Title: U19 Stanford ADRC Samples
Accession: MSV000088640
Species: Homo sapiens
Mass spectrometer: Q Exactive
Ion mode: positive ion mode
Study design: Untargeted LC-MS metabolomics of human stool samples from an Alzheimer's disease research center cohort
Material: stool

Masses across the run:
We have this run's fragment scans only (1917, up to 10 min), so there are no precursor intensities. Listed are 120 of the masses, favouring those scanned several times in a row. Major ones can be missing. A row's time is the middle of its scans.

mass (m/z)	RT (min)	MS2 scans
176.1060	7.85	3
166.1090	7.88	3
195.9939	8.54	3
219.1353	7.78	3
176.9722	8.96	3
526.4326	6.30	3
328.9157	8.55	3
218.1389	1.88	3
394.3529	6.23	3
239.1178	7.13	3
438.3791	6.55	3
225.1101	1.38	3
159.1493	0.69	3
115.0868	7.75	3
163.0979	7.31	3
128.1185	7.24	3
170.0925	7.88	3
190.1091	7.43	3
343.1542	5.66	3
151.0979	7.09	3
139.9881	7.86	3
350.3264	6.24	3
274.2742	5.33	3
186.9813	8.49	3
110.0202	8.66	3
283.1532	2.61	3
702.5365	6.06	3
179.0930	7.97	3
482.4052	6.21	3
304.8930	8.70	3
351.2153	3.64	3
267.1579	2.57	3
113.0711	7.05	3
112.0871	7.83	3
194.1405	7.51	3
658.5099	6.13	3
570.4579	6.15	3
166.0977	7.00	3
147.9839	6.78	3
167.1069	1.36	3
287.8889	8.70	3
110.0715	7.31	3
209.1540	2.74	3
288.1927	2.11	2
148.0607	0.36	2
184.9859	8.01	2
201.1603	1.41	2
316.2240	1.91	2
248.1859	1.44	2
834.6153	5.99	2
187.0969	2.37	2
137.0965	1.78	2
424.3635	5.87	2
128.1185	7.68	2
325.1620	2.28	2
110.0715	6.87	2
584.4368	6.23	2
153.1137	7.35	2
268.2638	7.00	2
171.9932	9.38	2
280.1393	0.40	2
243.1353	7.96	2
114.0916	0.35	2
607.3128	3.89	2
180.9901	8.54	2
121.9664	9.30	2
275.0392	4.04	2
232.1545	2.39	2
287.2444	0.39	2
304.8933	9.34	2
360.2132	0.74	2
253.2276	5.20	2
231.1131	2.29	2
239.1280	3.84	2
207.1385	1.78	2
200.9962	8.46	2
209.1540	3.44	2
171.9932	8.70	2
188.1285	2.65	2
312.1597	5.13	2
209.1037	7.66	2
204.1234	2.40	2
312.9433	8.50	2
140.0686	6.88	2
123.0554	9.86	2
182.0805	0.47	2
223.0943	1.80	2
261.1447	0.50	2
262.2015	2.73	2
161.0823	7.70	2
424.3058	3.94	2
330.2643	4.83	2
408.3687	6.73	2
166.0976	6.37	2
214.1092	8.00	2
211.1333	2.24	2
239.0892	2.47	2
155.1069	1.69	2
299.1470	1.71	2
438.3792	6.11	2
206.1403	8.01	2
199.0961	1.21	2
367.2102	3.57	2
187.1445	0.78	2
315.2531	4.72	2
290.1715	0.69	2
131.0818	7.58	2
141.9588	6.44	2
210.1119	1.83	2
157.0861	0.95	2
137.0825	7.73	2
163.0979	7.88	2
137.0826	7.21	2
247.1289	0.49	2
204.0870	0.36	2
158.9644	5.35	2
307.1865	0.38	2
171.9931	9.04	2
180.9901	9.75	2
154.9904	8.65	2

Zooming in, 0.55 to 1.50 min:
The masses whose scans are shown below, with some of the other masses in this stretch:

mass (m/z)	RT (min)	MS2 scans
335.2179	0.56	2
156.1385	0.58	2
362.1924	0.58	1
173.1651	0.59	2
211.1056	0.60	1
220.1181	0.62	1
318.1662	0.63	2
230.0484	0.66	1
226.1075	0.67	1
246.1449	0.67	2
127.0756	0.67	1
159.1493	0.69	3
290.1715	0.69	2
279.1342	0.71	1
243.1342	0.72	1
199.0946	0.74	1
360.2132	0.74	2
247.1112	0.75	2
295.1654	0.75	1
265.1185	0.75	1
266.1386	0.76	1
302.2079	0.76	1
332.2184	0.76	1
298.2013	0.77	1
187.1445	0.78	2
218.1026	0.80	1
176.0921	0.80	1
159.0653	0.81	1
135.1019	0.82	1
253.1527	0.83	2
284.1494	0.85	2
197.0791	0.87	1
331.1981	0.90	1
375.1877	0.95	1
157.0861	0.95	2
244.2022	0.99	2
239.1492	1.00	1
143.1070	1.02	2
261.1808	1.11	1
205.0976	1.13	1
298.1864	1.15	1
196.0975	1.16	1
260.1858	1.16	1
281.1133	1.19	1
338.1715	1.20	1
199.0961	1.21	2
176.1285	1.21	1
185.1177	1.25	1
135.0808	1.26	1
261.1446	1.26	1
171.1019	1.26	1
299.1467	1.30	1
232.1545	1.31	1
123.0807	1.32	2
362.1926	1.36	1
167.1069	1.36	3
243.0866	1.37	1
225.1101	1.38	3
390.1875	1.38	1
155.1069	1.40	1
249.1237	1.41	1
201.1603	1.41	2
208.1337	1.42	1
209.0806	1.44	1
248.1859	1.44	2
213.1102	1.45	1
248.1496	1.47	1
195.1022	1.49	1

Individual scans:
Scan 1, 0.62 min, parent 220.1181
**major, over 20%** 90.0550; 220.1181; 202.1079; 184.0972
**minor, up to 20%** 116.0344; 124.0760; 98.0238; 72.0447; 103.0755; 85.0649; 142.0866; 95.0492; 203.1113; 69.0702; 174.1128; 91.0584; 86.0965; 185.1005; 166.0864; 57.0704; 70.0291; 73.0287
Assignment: [M+H]+ of pantothenic acid (C9H17NO5); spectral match. CC(C)(CO)C(O)C(=O)NCCC(=O)O.
Peak formulas, by exact mass: m/z 57.0704 C4H9+; m/z 69.0702 C5H9+; m/z 70.0291 C3H4NO+; m/z 72.0447 C3H6NO+; m/z 73.0287 C3H5O2+; m/z 85.0649 C5H9O+; m/z 86.0965 C5H12N+; m/z 90.0550 C3H8NO2+; m/z 95.0492 C6H7O+; m/z 98.0238 C4H4NO2+; m/z 103.0755 C5H11O2+ (piece *C(O)C(C)(C)CO); m/z 116.0344 C4H6NO3+ (piece *C(=O)NCCC(=O)O); m/z 124.0760 C7H10NO+; m/z 142.0866 C7H12NO2+ loss of C2H6O3; m/z 166.0864 C9H12NO2+ loss of 3 H2O; m/z 174.1128 C8H16NO3+ loss of CH2O2; m/z 184.0972 C9H14NO3+ loss of 2 H2O; m/z 202.1079 C9H16NO4+ loss of H2O; m/z 220.1181 C9H18NO5+ (precursor)

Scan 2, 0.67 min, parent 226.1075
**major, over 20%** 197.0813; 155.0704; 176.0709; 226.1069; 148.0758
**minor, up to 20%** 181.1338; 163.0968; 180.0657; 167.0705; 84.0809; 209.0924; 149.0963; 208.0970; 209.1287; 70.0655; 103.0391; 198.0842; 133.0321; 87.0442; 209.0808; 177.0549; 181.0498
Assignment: Likely formula C11H15NO4 ([M+H]+, ion C11H16NO4+). Estimated probability 0.92.
Structure candidates for C11H15NO4 [M+H]+, most likely first: 3-amino-1-(4-hydroxy-3,5-dimethoxyphenyl)propan-1-one, COc1cc(C(=O)CCN)cc(OC)c1O, p=28%; 3-amino-1-(2-hydroxy-4,6-dimethoxyphenyl)propan-1-one, COc1cc(O)c(C(=O)CCN)c(OC)c1, p=21%; 3-amino-1-(4-hydroxy-2,5-dimethoxyphenyl)propan-1-one, COc1cc(C(=O)CCN)c(OC)cc1O, p=5%; 3-amino-1-(2-hydroxy-4,5-dimethoxyphenyl)propan-1-one, COc1cc(O)c(C(=O)CCN)cc1OC, p=4%; other, p=42%
Peak formulas, by exact mass: m/z 70.0655 C4H8N+; m/z 84.0809 C5H10N+; m/z 87.0442 C4H7O2+; m/z 103.0391 C4H7O3+; m/z 148.0758 C9H10NO+ loss of C2H6O3; m/z 149.0963 C10H13O+ loss of CH3NO3; m/z 155.0704 C8H11O3+ loss of C3H5NO; m/z 167.0705 C9H11O3+ loss of C2H5NO; m/z 176.0709 C10H10NO2+; m/z 177.0549 C10H9O3+; m/z 180.0657 C9H10NO3+ loss of C2H6O; m/z 181.0498 C9H9O4+ loss of C2H7N; m/z 197.0813 C10H13O4+ loss of CH3N; m/z 208.0970 C11H14NO3+ loss of H2O; m/z 209.0808 C11H13O4+ loss of NH3; m/z 226.1069 C11H16NO4+ (precursor)

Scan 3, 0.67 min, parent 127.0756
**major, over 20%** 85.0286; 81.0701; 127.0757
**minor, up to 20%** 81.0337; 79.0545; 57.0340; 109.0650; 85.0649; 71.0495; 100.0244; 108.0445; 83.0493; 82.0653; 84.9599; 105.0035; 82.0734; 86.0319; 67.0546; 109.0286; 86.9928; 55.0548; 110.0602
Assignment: Ion formula C7H11O2+; adduct and structure open. Estimated probability 1.00.
Peak formulas, by exact mass: m/z 57.0340 C3H5O+ loss of C4H6O; m/z 67.0546 C5H7+ loss of C2H4O2; m/z 71.0495 C4H7O+ loss of C3H4O; m/z 79.0545 C6H7+ loss of CH4O2; m/z 81.0337 C5H5O+ loss of C2H6O; m/z 81.0701 C6H9+ loss of CH2O2; m/z 83.0493 C5H7O+ loss of C2H4O; m/z 85.0286 C4H5O2+ loss of C3H6; m/z 85.0649 C5H9O+ loss of C2H2O; m/z 109.0650 C7H9O+ loss of H2O; m/z 127.0757 C7H11O2+ (precursor)

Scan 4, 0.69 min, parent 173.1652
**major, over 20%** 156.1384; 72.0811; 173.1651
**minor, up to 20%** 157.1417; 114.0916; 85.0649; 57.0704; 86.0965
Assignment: Ion formula C9H21N2O+; adduct and structure open. Estimated probability 1.00.
Peak formulas, by exact mass: m/z 57.0704 C4H9+; m/z 72.0811 C4H10N+; m/z 85.0649 C5H9O+ loss of C4H12N2; m/z 114.0916 C6H12NO+ loss of C3H9N; m/z 156.1384 C9H18NO+ loss of NH3; m/z 173.1651 C9H21N2O+ (precursor)

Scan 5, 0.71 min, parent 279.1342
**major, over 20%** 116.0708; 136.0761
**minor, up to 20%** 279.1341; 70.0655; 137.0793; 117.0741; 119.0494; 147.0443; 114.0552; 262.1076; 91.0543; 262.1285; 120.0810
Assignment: Putatively tyrosyl-proline (C14H18N2O4, [M+H]+): NC(Cc1ccc(O)cc1)C(=O)N1CCCC1C(=O)O.
Peak formulas, by exact mass: m/z 70.0655 C4H8N+ pyrrolinium (proline/pyrrolidine immonium); m/z 91.0543 C7H7+ benzyl/tropylium; m/z 114.0552 C5H8NO2+ (piece *N1CCCC1C(=O)O); m/z 116.0708 C5H10NO2+ (piece *N1CCCC1C(=O)O); m/z 119.0494 C8H7O+; m/z 120.0810 C8H10N+ phenylalanine immonium; m/z 136.0761 C8H10NO+ tyrosine immonium; m/z 147.0443 C9H7O2+; m/z 262.1076 C14H16NO4+ loss of NH3; m/z 279.1341 C14H19N2O4+ (precursor)

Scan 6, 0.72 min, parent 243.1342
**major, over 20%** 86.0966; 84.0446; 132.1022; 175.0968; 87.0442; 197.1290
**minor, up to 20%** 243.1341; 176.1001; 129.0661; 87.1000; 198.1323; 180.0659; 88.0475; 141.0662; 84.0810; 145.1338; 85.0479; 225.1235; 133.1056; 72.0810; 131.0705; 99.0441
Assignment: Ion formula C11H19N2O4+; adduct and structure open. Estimated probability 1.00.
Peak formulas, by exact mass: m/z 84.0446 C4H6NO+; m/z 84.0810 C5H10N+; m/z 86.0966 C5H12N+; m/z 87.0442 C4H7O2+; m/z 129.0661 C5H9N2O2+; m/z 132.1022 C6H14NO2+; m/z 141.0662 C6H9N2O2+; m/z 145.1338 C7H17N2O+ loss of C4H2O3; m/z 175.0968 C8H15O4+ loss of C3H4N2; m/z 180.0659 C9H10NO3+; m/z 197.1290 C10H17N2O2+ loss of CH2O2; m/z 225.1235 C11H17N2O3+ loss of H2O; m/z 243.1341 C11H19N2O4+ (precursor)

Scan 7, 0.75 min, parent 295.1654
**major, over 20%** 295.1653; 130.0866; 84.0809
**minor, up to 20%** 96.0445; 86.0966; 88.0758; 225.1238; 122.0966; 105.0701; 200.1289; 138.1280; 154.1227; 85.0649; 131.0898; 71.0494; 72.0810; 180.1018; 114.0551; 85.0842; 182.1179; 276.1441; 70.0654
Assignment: Ion formula C15H23N2O4+; adduct and structure open. Estimated probability 0.92.
Peak formulas, by exact mass: m/z 71.0494 C4H7O+; m/z 72.0810 C4H10N+; m/z 84.0809 C5H10N+; m/z 85.0649 C5H9O+; m/z 86.0966 C5H12N+; m/z 88.0758 C4H10NO+; m/z 96.0445 C5H6NO+; m/z 105.0701 C8H9+; m/z 114.0551 C5H8NO2+; m/z 122.0966 C8H12N+; m/z 130.0866 C6H12NO2+; m/z 138.1280 C9H16N+; m/z 154.1227 C9H16NO+; m/z 180.1018 C10H14NO2+; m/z 182.1179 C10H16NO2+; m/z 200.1289 C10H18NO3+ loss of C5H5NO; m/z 225.1238 C11H17N2O3+ loss of C4H6O; m/z 295.1653 C15H23N2O4+ (precursor)

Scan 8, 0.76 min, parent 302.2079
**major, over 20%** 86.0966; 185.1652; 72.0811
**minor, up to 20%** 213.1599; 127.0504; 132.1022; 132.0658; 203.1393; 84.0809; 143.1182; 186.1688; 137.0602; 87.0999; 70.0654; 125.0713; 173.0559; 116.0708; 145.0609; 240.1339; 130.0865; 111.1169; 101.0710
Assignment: Likely formula C14H27N3O4 ([M+H]+, ion C14H28N3O4+). Estimated probability 0.96.
Structure candidates for C14H27N3O4 [M+H]+, most likely first: Ile-Val-Ala, CCC(C)C(N)C(=O)NC(C(=O)NC(C)C(=O)O)C(C)C, p=6%; Val-Ile-Ala, CCC(C)C(NC(=O)C(N)C(C)C)C(=O)NC(C)C(=O)O, p=4%; other, p=90%
Peak formulas, by exact mass: m/z 70.0654 C4H8N+; m/z 72.0811 C4H10N+; m/z 84.0809 C5H10N+; m/z 86.0966 C5H12N+; m/z 125.0713 C6H9N2O+; m/z 127.0504 C5H7N2O2+; m/z 132.0658 C5H10NO3+; m/z 132.1022 C6H14NO2+; m/z 137.0602 C8H9O2+; m/z 143.1182 C7H15N2O+; m/z 173.0559 C6H9N2O4+; m/z 185.1652 C10H21N2O+; m/z 203.1393 C9H19N2O3+ loss of C5H9NO; m/z 213.1599 C11H21N2O2+ loss of C3H7NO2

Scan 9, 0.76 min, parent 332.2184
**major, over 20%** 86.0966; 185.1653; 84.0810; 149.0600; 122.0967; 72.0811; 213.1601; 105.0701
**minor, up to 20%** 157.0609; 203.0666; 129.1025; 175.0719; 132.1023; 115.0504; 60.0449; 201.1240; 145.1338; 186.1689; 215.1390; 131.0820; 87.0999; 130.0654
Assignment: Likely formula C15H29N3O5 ([M+H]+, ion C15H30N3O5+). Estimated probability 0.92.
Structure candidates for C15H29N3O5 [M+H]+, most likely first: Leu-Val-Thr, CC(C)CC(N)C(=O)NC(C(=O)NC(C(=O)O)C(C)O)C(C)C, p=8%; Ile-Val-Thr, CCC(C)C(N)C(=O)NC(C(=O)NC(C(=O)O)C(C)O)C(C)C, p=3%; other, p=89%
Peak formulas, by exact mass: m/z 60.0449 C2H6NO+; m/z 72.0811 C4H10N+; m/z 84.0810 C5H10N+; m/z 86.0966 C5H12N+; m/z 105.0701 C8H9+; m/z 115.0504 C4H7N2O2+; m/z 122.0967 C8H12N+; m/z 129.1025 C6H13N2O+; m/z 131.0820 C5H11N2O2+; m/z 132.1023 C6H14NO2+; m/z 145.1338 C7H17N2O+; m/z 149.0600 C9H9O2+; m/z 157.0609 C6H9N2O3+; m/z 175.0719 C6H11N2O4+; m/z 185.1653 C10H21N2O+; m/z 201.1240 C9H17N2O3+; m/z 203.0666 C7H11N2O5+; m/z 213.1601 C11H21N2O2+; m/z 215.1390 C10H19N2O3+

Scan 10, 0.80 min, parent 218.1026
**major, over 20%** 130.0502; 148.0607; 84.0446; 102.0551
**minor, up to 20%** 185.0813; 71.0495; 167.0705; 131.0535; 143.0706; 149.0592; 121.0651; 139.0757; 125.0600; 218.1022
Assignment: Likely formula C9H15NO5 ([M+H]+, ion C9H16NO5+). Estimated probability 0.97.
Structure candidates for C9H15NO5 [M+H]+, most likely first: 2-(butanoylamino)pentanedioic acid, CCCC(=O)NC(CCC(=O)O)C(=O)O, p=43%; other, p=57%
Peak formulas, by exact mass: m/z 71.0495 C4H7O+; m/z 84.0446 C4H6NO+; m/z 102.0551 C4H8NO2+; m/z 130.0502 C5H8NO3+ loss of C4H8O2; m/z 143.0706 C7H11O3+ loss of C2H5NO2; m/z 148.0607 C5H10NO4+ loss of C4H6O; m/z 218.1022 C9H16NO5+ (precursor)

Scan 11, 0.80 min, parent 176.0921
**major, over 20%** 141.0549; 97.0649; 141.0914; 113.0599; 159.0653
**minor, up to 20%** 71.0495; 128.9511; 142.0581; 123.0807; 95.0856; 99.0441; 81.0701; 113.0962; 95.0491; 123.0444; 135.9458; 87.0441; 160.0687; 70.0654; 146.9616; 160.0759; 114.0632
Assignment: Ion formula C7H14NO4+; adduct and structure open. May be an in-source fragment. Estimated probability 1.00.
Peak formulas, by exact mass: m/z 71.0495 C4H7O+; m/z 81.0701 C6H9+ loss of CH5NO4; m/z 87.0441 C4H7O2+ loss of C3H7NO2; m/z 95.0491 C6H7O+; m/z 97.0649 C6H9O+ loss of CH5NO3; m/z 99.0441 C5H7O2+ loss of C2H7NO2; m/z 113.0599 C6H9O2+ loss of CH5NO2; m/z 123.0444 C7H7O2+ loss of 2 H2O + NH3; m/z 141.0549 C7H9O3+ loss of H2O + NH3; m/z 159.0653 C7H11O4+ loss of NH3

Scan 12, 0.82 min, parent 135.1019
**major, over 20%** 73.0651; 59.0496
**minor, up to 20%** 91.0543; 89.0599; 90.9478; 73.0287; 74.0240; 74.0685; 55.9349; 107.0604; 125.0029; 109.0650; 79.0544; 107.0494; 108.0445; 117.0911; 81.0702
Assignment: Likely formula C6H14O3 ([M+H]+, ion C6H15O3+). Estimated probability 0.95.
Peak formulas, by exact mass: m/z 59.0496 C3H7O+ loss of C3H8O2; m/z 73.0287 C3H5O2+; m/z 73.0651 C4H9O+ loss of C2H6O2; m/z 89.0599 C4H9O2+ loss of C2H6O

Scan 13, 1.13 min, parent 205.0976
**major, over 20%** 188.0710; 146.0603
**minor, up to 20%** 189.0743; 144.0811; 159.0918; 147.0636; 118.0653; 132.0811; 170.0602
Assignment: Putatively Tryptophan (C11H12N2O2, [M+H]+): NC(Cc1c[nH]c2ccccc12)C(=O)O The spectrum does not separate it from O=C(O)CNCc1c[nH]c2ccccc12.
Peak formulas, by exact mass: m/z 118.0653 C8H8N+ loss of C3H5NO2; m/z 132.0811 C9H10N+ loss of C2H3NO2; m/z 144.0811 C10H10N+ loss of CH3NO2; m/z 146.0603 C9H8NO+ loss of C2H5NO; m/z 159.0918 C10H11N2+ loss of CH2O2; m/z 170.0602 C11H8NO+ loss of H2O + NH3; m/z 188.0710 C11H10NO2+ loss of NH3

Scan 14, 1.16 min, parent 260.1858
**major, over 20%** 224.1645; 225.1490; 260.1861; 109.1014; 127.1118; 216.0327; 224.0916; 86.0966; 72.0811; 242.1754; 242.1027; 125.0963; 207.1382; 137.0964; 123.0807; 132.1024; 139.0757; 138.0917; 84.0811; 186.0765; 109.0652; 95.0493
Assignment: Best ion formula, uncertain: C13H26NO4+. Estimated probability 0.88.
Peak formulas, by exact mass: m/z 72.0811 C4H10N+; m/z 84.0811 C5H10N+; m/z 86.0966 C5H12N+; m/z 95.0493 C6H7O+; m/z 109.0652 C7H9O+; m/z 109.1014 C8H13+; m/z 123.0807 C8H11O+; m/z 125.0963 C8H13O+; m/z 127.1118 C8H15O+; m/z 132.1024 C6H14NO2+; m/z 137.0964 C9H13O+; m/z 138.0917 C8H12NO+; m/z 139.0757 C8H11O2+; m/z 207.1382 C13H19O2+ loss of 2 H2O + NH3; m/z 224.1645 C13H22NO2+ loss of 2 H2O; m/z 225.1490 C13H21O3+ loss of H2O + NH3; m/z 242.1754 C13H24NO3+ loss of H2O; m/z 260.1861 C13H26NO4+ (precursor)

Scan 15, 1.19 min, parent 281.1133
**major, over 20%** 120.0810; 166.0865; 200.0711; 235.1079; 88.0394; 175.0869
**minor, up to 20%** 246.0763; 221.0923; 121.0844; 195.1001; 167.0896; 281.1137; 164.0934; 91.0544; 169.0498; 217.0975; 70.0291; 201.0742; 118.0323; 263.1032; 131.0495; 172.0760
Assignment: [M+H]+, C13H16N2O5, NC(CC(=O)O)C(O)=NC(Cc1ccccc1)C(=O)O, Asp-Phe [level 2].
Peak formulas, by exact mass: m/z 70.0291 C3H4NO+; m/z 88.0394 C3H6NO2+; m/z 91.0544 C7H7+ benzyl/tropylium; m/z 120.0810 C8H10N+ phenylalanine immonium; m/z 131.0495 C9H7O+; m/z 166.0865 C9H12NO2+; m/z 172.0760 C11H10NO+; m/z 175.0869 C10H11N2O+; m/z 200.0711 C12H10NO2+; m/z 217.0975 C12H13N2O2+ loss of CH2O2 + H2O; m/z 221.0923 C11H13N2O3+ (piece *C(N)C(O)=NC(Cc1ccccc1)C(=O)O); m/z 235.1079 C12H15N2O3+ loss of CH2O2; m/z 246.0763 C13H12NO4+ loss of H2O + NH3; m/z 263.1032 C13H15N2O4+ loss of H2O; m/z 281.1137 C13H17N2O5+ (precursor)

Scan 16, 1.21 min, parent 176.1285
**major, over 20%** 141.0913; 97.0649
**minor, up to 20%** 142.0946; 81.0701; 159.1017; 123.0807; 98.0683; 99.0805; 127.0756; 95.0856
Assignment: Likely formula C8H14O3 ([M+NH4]+, ion C8H18NO3+). Estimated probability 0.96.
Structure candidates for C8H14O3 [M+NH4]+, most likely first: 5-ethyl-5-[(1R)-1-hydroxyethyl]oxolan-2-one, CCC1(C(C)O)CCC(=O)O1, p=5%; 4-ethyl-5-oxohexanoic acid, CCC(CCC(=O)O)C(C)=O, p=5%; 6-(1-hydroxyethyl)-5-methyloxan-2-one, CC(O)C1OC(=O)CCC1C, p=4%; other, p=86%
Peak formulas, by exact mass: m/z 81.0701 C6H9+; m/z 97.0649 C6H9O+; m/z 99.0805 C6H11O+ loss of C2H7NO2; m/z 123.0807 C8H11O+ loss of 2 H2O + NH3; m/z 141.0913 C8H13O2+ loss of H2O + NH3; m/z 159.1017 C8H15O3+ loss of NH3

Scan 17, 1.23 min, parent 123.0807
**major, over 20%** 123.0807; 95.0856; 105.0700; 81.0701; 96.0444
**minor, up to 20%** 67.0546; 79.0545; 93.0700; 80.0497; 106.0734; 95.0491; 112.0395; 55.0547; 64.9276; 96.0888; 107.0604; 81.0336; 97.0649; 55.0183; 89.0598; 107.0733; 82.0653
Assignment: Ion formula C8H11O+; adduct and structure open. Estimated probability 0.99.
Peak formulas, by exact mass: m/z 55.0183 C3H3O+ loss of C5H8; m/z 55.0547 C4H7+ loss of C4H4O; m/z 67.0546 C5H7+ loss of C3H4O; m/z 79.0545 C6H7+ loss of C2H4O; m/z 81.0336 C5H5O+ loss of C3H6; m/z 81.0701 C6H9+ loss of C2H2O; m/z 93.0700 C7H9+ loss of CH2O; m/z 95.0491 C6H7O+ loss of C2H4; m/z 95.0856 C7H11+ loss of CO; m/z 97.0649 C6H9O+ loss of C2H2; m/z 105.0700 C8H9+ loss of H2O; m/z 123.0807 C8H11O+ (precursor)

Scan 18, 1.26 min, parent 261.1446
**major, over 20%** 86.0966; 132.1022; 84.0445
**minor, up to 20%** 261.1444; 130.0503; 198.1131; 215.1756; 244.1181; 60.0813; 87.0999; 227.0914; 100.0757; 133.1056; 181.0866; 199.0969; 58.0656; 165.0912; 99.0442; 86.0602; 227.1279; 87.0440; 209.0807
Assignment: C11H20N2O5, [M+H]+: gamma-Glutamylleucine or an isomer (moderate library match). CC(C)CC(NC(=O)CCC(N)C(=O)O)C(=O)O.
Peak formulas, by exact mass: m/z 84.0445 C4H6NO+; m/z 86.0602 C4H8NO+; m/z 86.0966 C5H12N+; m/z 130.0503 C5H8NO3+; m/z 132.1022 C6H14NO2+; m/z 198.1131 C10H16NO3+ loss of CH5NO2; m/z 244.1181 C11H18NO5+ loss of NH3; m/z 261.1444 C11H21N2O5+ (precursor)

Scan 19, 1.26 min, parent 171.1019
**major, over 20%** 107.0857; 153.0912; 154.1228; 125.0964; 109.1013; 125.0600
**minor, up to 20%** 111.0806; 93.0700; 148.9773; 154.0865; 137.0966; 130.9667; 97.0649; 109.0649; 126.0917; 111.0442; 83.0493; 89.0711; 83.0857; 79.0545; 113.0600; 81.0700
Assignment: Likely formula C9H14O3 ([M+H]+, ion C9H15O3+). Estimated probability 0.98.
Peak formulas, by exact mass: m/z 79.0545 C6H7+ loss of C3H8O3; m/z 81.0700 C6H9+ loss of C3H6O3; m/z 83.0493 C5H7O+ loss of C4H8O2; m/z 83.0857 C6H11+ loss of C3H4O3; m/z 93.0700 C7H9+ loss of C2H6O3; m/z 97.0649 C6H9O+ loss of C3H6O2; m/z 107.0857 C8H11+ loss of CH2O2 + H2O; m/z 109.0649 C7H9O+ loss of C2H6O2; m/z 109.1013 C8H13+ loss of CH2O3; m/z 111.0442 C6H7O2+ loss of C3H8O; m/z 111.0806 C7H11O+ loss of C2H4O2; m/z 113.0600 C6H9O2+ loss of C3H6O; m/z 125.0600 C7H9O2+ loss of C2H6O; m/z 125.0964 C8H13O+ loss of CH2O2; m/z 153.0912 C9H13O2+ loss of H2O

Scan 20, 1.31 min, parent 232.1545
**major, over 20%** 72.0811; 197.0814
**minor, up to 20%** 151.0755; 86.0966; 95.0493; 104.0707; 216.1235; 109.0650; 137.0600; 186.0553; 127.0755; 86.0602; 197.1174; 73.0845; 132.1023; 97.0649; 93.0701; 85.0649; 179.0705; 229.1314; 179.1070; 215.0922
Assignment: Ion formula C11H22NO4+; adduct and structure open. Estimated probability 0.99.
Peak formulas, by exact mass: m/z 72.0811 C4H10N+; m/z 85.0649 C5H9O+; m/z 86.0602 C4H8NO+; m/z 86.0966 C5H12N+; m/z 93.0701 C7H9+; m/z 95.0493 C6H7O+; m/z 97.0649 C6H9O+; m/z 104.0707 C4H10NO2+; m/z 109.0650 C7H9O+; m/z 127.0755 C7H11O2+; m/z 132.1023 C6H14NO2+; m/z 137.0600 C8H9O2+; m/z 151.0755 C9H11O2+; m/z 179.1070 C11H15O2+ loss of 2 H2O + NH3; m/z 197.1174 C11H17O3+ loss of H2O + NH3; m/z 216.1235 C10H18NO4+ loss of CH4

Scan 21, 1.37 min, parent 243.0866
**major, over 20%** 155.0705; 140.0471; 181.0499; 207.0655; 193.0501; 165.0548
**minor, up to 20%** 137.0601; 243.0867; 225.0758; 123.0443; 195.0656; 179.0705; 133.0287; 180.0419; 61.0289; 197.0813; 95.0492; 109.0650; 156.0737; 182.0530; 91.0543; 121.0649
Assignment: Likely formula C11H14O6 ([M+H]+, ion C11H15O6+). Estimated probability 0.98. Class: Organooxygen compounds.
Structure candidates for C11H14O6 [M+H]+, most likely first: 2,3-dihydroxy-1-(4-hydroxy-3,5-dimethoxyphenyl)propan-1-one, COc1cc(C(=O)C(O)CO)cc(OC)c1O, p=48%; methyl 2-hydroxy-2-(4-hydroxy-3,5-dimethoxyphenyl)acetate, COC(=O)C(O)c1cc(OC)c(O)c(OC)c1, p=4%; other, p=48%
Peak formulas, by exact mass: m/z 61.0289 C2H5O2+; m/z 91.0543 C7H7+; m/z 95.0492 C6H7O+; m/z 109.0650 C7H9O+; m/z 121.0649 C8H9O+; m/z 123.0443 C7H7O2+; m/z 133.0287 C8H5O2+; m/z 137.0601 C8H9O2+; m/z 140.0471 C7H8O3+•; m/z 155.0705 C8H11O3+ loss of C3H4O3; m/z 165.0548 C9H9O3+ loss of C2H6O3; m/z 179.0705 C10H11O3+ loss of CH2O2 + H2O; m/z 181.0499 C9H9O4+ loss of C2H6O2; m/z 193.0501 C10H9O4+; m/z 195.0656 C10H11O4+ loss of CH4O2; m/z 197.0813 C10H13O4+ loss of CH2O2; m/z 207.0655 C11H11O4+ loss of 2 H2O; m/z 225.0758 C11H13O5+ loss of H2O; m/z 243.0867 C11H15O6+ (precursor)

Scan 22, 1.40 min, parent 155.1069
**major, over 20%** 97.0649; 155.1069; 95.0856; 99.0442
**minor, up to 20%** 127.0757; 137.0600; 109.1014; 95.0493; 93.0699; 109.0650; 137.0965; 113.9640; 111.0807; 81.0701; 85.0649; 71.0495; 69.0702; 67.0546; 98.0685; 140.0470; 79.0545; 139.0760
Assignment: Ion formula C9H15O2+; adduct and structure open. Estimated probability 1.00.
Peak formulas, by exact mass: m/z 67.0546 C5H7+ loss of C4H8O2; m/z 69.0702 C5H9+ loss of C4H6O2; m/z 71.0495 C4H7O+ loss of C5H8O; m/z 79.0545 C6H7+ loss of C3H8O2; m/z 81.0701 C6H9+ loss of C3H6O2; m/z 85.0649 C5H9O+ loss of C4H6O; m/z 93.0699 C7H9+ loss of C2H6O2; m/z 95.0493 C6H7O+ loss of C3H8O; m/z 95.0856 C7H11+ loss of C2H4O2; m/z 97.0649 C6H9O+ loss of C3H6O; m/z 99.0442 C5H7O2+ loss of C4H8; m/z 109.0650 C7H9O+ loss of C2H6O; m/z 109.1014 C8H13+ loss of CH2O2; m/z 111.0807 C7H11O+ loss of C2H4O; m/z 127.0757 C7H11O2+ loss of C2H4; m/z 137.0965 C9H13O+ loss of H2O; m/z 139.0760 C8H11O2+ loss of CH4; m/z 155.1069 C9H15O2+ (precursor)

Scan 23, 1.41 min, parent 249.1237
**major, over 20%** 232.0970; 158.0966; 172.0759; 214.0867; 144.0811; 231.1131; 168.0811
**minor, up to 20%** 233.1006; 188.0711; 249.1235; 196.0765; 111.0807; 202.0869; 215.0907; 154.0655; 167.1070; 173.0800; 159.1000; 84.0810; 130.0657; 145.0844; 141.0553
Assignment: Likely formula C13H16N2O3 ([M+H]+, ion C13H17N2O3+). Estimated probability 0.78.
Structure candidates for C13H16N2O3 [M+H]+, most likely first: 2-amino-3-[2-(2-hydroxyethyl)-1H-indol-3-yl]propanoic acid, NC(Cc1c(CCO)[nH]c2ccccc12)C(=O)O, p=19%; NC(CC12OCCC1Nc1ccccc12)C(=O)O, p=3%; NC(CC12CCOC1Nc1ccccc12)C(=O)O, p=3%; other, p=75%
Peak formulas, by exact mass: m/z 84.0810 C5H10N+; m/z 111.0807 C7H11O+; m/z 130.0657 C9H8N+; m/z 141.0553 C7H9O3+; m/z 144.0811 C10H10N+; m/z 154.0655 C11H8N+; m/z 158.0966 C11H12N+ loss of C2H5NO3; m/z 167.1070 C10H15O2+ loss of C3H2N2O; m/z 168.0811 C12H10N+; m/z 172.0759 C11H10NO+ loss of C2H7NO2; m/z 188.0711 C11H10NO2+ loss of C2H7NO; m/z 196.0765 C13H10NO+ loss of 2 H2O + NH3; m/z 202.0869 C12H12NO2+ loss of CH5NO; m/z 214.0867 C13H12NO2+ loss of H2O + NH3; m/z 231.1131 C13H15N2O2+ loss of H2O; m/z 232.0970 C13H14NO3+ loss of NH3; m/z 249.1235 C13H17N2O3+ (precursor)

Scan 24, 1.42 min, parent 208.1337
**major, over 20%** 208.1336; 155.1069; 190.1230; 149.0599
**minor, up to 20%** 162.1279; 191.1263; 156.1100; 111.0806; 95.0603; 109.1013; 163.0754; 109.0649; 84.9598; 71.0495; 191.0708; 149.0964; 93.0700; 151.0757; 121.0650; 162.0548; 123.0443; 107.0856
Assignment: Best ion formula, uncertain: C12H18NO2+. Estimated probability 0.82.
Peak formulas, by exact mass: m/z 71.0495 C4H7O+; m/z 93.0700 C7H9+; m/z 109.0649 C7H9O+ loss of C5H9NO; m/z 109.1013 C8H13+ loss of C4H5NO2; m/z 111.0806 C7H11O+ loss of C5H7NO; m/z 121.0650 C8H9O+ loss of C4H9NO; m/z 149.0599 C9H9O2+ loss of C3H9N; m/z 149.0964 C10H13O+ loss of C2H5NO; m/z 151.0757 C9H11O2+ loss of C3H7N; m/z 155.1069 C9H15O2+ loss of C3H3N; m/z 162.1279 C11H16N+ loss of CH2O2; m/z 163.0754 C10H11O2+ loss of C2H7N; m/z 190.1230 C12H16NO+ loss of H2O; m/z 208.1336 C12H18NO2+ (precursor)

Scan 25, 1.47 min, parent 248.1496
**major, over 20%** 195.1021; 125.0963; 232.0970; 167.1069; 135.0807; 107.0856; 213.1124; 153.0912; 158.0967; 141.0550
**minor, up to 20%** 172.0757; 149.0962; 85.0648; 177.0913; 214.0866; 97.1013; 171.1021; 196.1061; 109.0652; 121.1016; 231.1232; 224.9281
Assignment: Ion formula C11H22NO5+; adduct and structure open. Estimated probability 1.00.
Peak formulas, by exact mass: m/z 85.0648 C5H9O+; m/z 97.1013 C7H13+; m/z 107.0856 C8H11+; m/z 109.0652 C7H9O+; m/z 121.1016 C9H13+; m/z 125.0963 C8H13O+; m/z 135.0807 C9H11O+; m/z 149.0962 C10H13O+; m/z 153.0912 C9H13O2+; m/z 158.0967 C11H12N+; m/z 167.1069 C10H15O2+; m/z 171.1021 C9H15O3+ loss of C2H7NO2; m/z 177.0913 C11H13O2+; m/z 195.1021 C11H15O3+ loss of 2 H2O + NH3; m/z 213.1124 C11H17O4+ loss of H2O + NH3; m/z 231.1232 C11H19O5+ loss of NH3

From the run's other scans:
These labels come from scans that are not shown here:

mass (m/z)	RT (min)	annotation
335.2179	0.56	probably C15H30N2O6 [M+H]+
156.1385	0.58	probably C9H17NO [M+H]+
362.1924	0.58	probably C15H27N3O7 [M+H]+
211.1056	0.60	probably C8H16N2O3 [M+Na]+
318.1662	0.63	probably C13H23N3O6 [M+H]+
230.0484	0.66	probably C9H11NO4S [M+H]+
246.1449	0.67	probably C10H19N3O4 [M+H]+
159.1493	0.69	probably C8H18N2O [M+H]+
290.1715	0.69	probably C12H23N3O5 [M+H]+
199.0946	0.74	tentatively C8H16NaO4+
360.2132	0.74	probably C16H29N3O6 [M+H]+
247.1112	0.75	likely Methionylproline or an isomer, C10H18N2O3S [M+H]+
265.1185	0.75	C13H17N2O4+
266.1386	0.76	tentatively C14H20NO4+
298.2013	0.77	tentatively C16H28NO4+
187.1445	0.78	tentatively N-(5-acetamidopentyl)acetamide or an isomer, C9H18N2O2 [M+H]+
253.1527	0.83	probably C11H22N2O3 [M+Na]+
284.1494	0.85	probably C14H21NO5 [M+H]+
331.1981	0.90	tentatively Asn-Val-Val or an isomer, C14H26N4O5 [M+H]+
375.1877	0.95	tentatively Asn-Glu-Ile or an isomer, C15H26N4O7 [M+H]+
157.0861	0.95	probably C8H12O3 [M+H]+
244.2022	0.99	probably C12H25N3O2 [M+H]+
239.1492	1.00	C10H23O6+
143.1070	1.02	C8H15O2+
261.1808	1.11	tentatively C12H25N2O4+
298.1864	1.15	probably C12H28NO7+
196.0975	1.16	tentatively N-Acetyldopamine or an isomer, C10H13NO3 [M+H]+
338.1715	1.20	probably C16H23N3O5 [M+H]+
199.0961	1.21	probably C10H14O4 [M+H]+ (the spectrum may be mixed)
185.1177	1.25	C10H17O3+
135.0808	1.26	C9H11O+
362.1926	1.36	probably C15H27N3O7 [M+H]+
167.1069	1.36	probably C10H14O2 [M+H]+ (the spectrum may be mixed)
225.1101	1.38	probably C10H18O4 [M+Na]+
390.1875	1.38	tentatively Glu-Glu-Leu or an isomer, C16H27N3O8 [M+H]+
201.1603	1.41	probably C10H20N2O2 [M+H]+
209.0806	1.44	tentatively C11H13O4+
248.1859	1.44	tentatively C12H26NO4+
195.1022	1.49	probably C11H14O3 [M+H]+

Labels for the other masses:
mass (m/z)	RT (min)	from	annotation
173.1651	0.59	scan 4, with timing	probably [M+NH4]+ of the molecule that gives 156.1385 (C9H17NO)
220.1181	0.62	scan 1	putatively pantothenic acid, C9H17NO5 [M+H]+
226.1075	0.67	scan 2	probably C11H15NO4 [M+H]+
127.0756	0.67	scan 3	C7H11O2+
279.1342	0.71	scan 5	putatively tyrosyl-proline, C14H18N2O4 [M+H]+
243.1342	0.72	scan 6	C11H19N2O4+
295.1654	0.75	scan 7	C15H23N2O4+
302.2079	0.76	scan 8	probably C14H27N3O4 [M+H]+
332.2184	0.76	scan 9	probably C15H29N3O5 [M+H]+
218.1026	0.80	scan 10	probably C9H15NO5 [M+H]+
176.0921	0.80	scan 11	C7H14NO4+
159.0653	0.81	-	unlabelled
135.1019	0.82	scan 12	probably C6H14O3 [M+H]+
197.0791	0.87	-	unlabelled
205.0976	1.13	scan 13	putatively Tryptophan or an isomer, C11H12N2O2 [M+H]+
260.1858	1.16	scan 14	tentatively C13H26NO4+
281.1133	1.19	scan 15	putatively Asp-Phe, C13H16N2O5 [M+H]+
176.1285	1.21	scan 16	probably C8H14O3 [M+NH4]+
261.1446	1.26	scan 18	tentatively gamma-Glutamylleucine or an isomer, C11H20N2O5 [M+H]+
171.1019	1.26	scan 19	probably C9H14O3 [M+H]+
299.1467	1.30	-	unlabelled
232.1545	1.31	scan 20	C11H22NO4+
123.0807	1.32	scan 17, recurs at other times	C8H11O+ (perhaps background, or a peak's tail)
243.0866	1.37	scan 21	probably C11H14O6 [M+H]+
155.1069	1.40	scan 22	C9H15O2+
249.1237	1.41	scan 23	probably C13H16N2O3 [M+H]+
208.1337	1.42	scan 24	tentatively C12H18NO2+
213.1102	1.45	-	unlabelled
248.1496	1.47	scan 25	C11H22NO5+

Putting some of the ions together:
- At 0.58 min, 2 masses probably come from one molecule, C9H17NO: 156.1385 [M+H]+ and 173.1651 [M+NH4]+.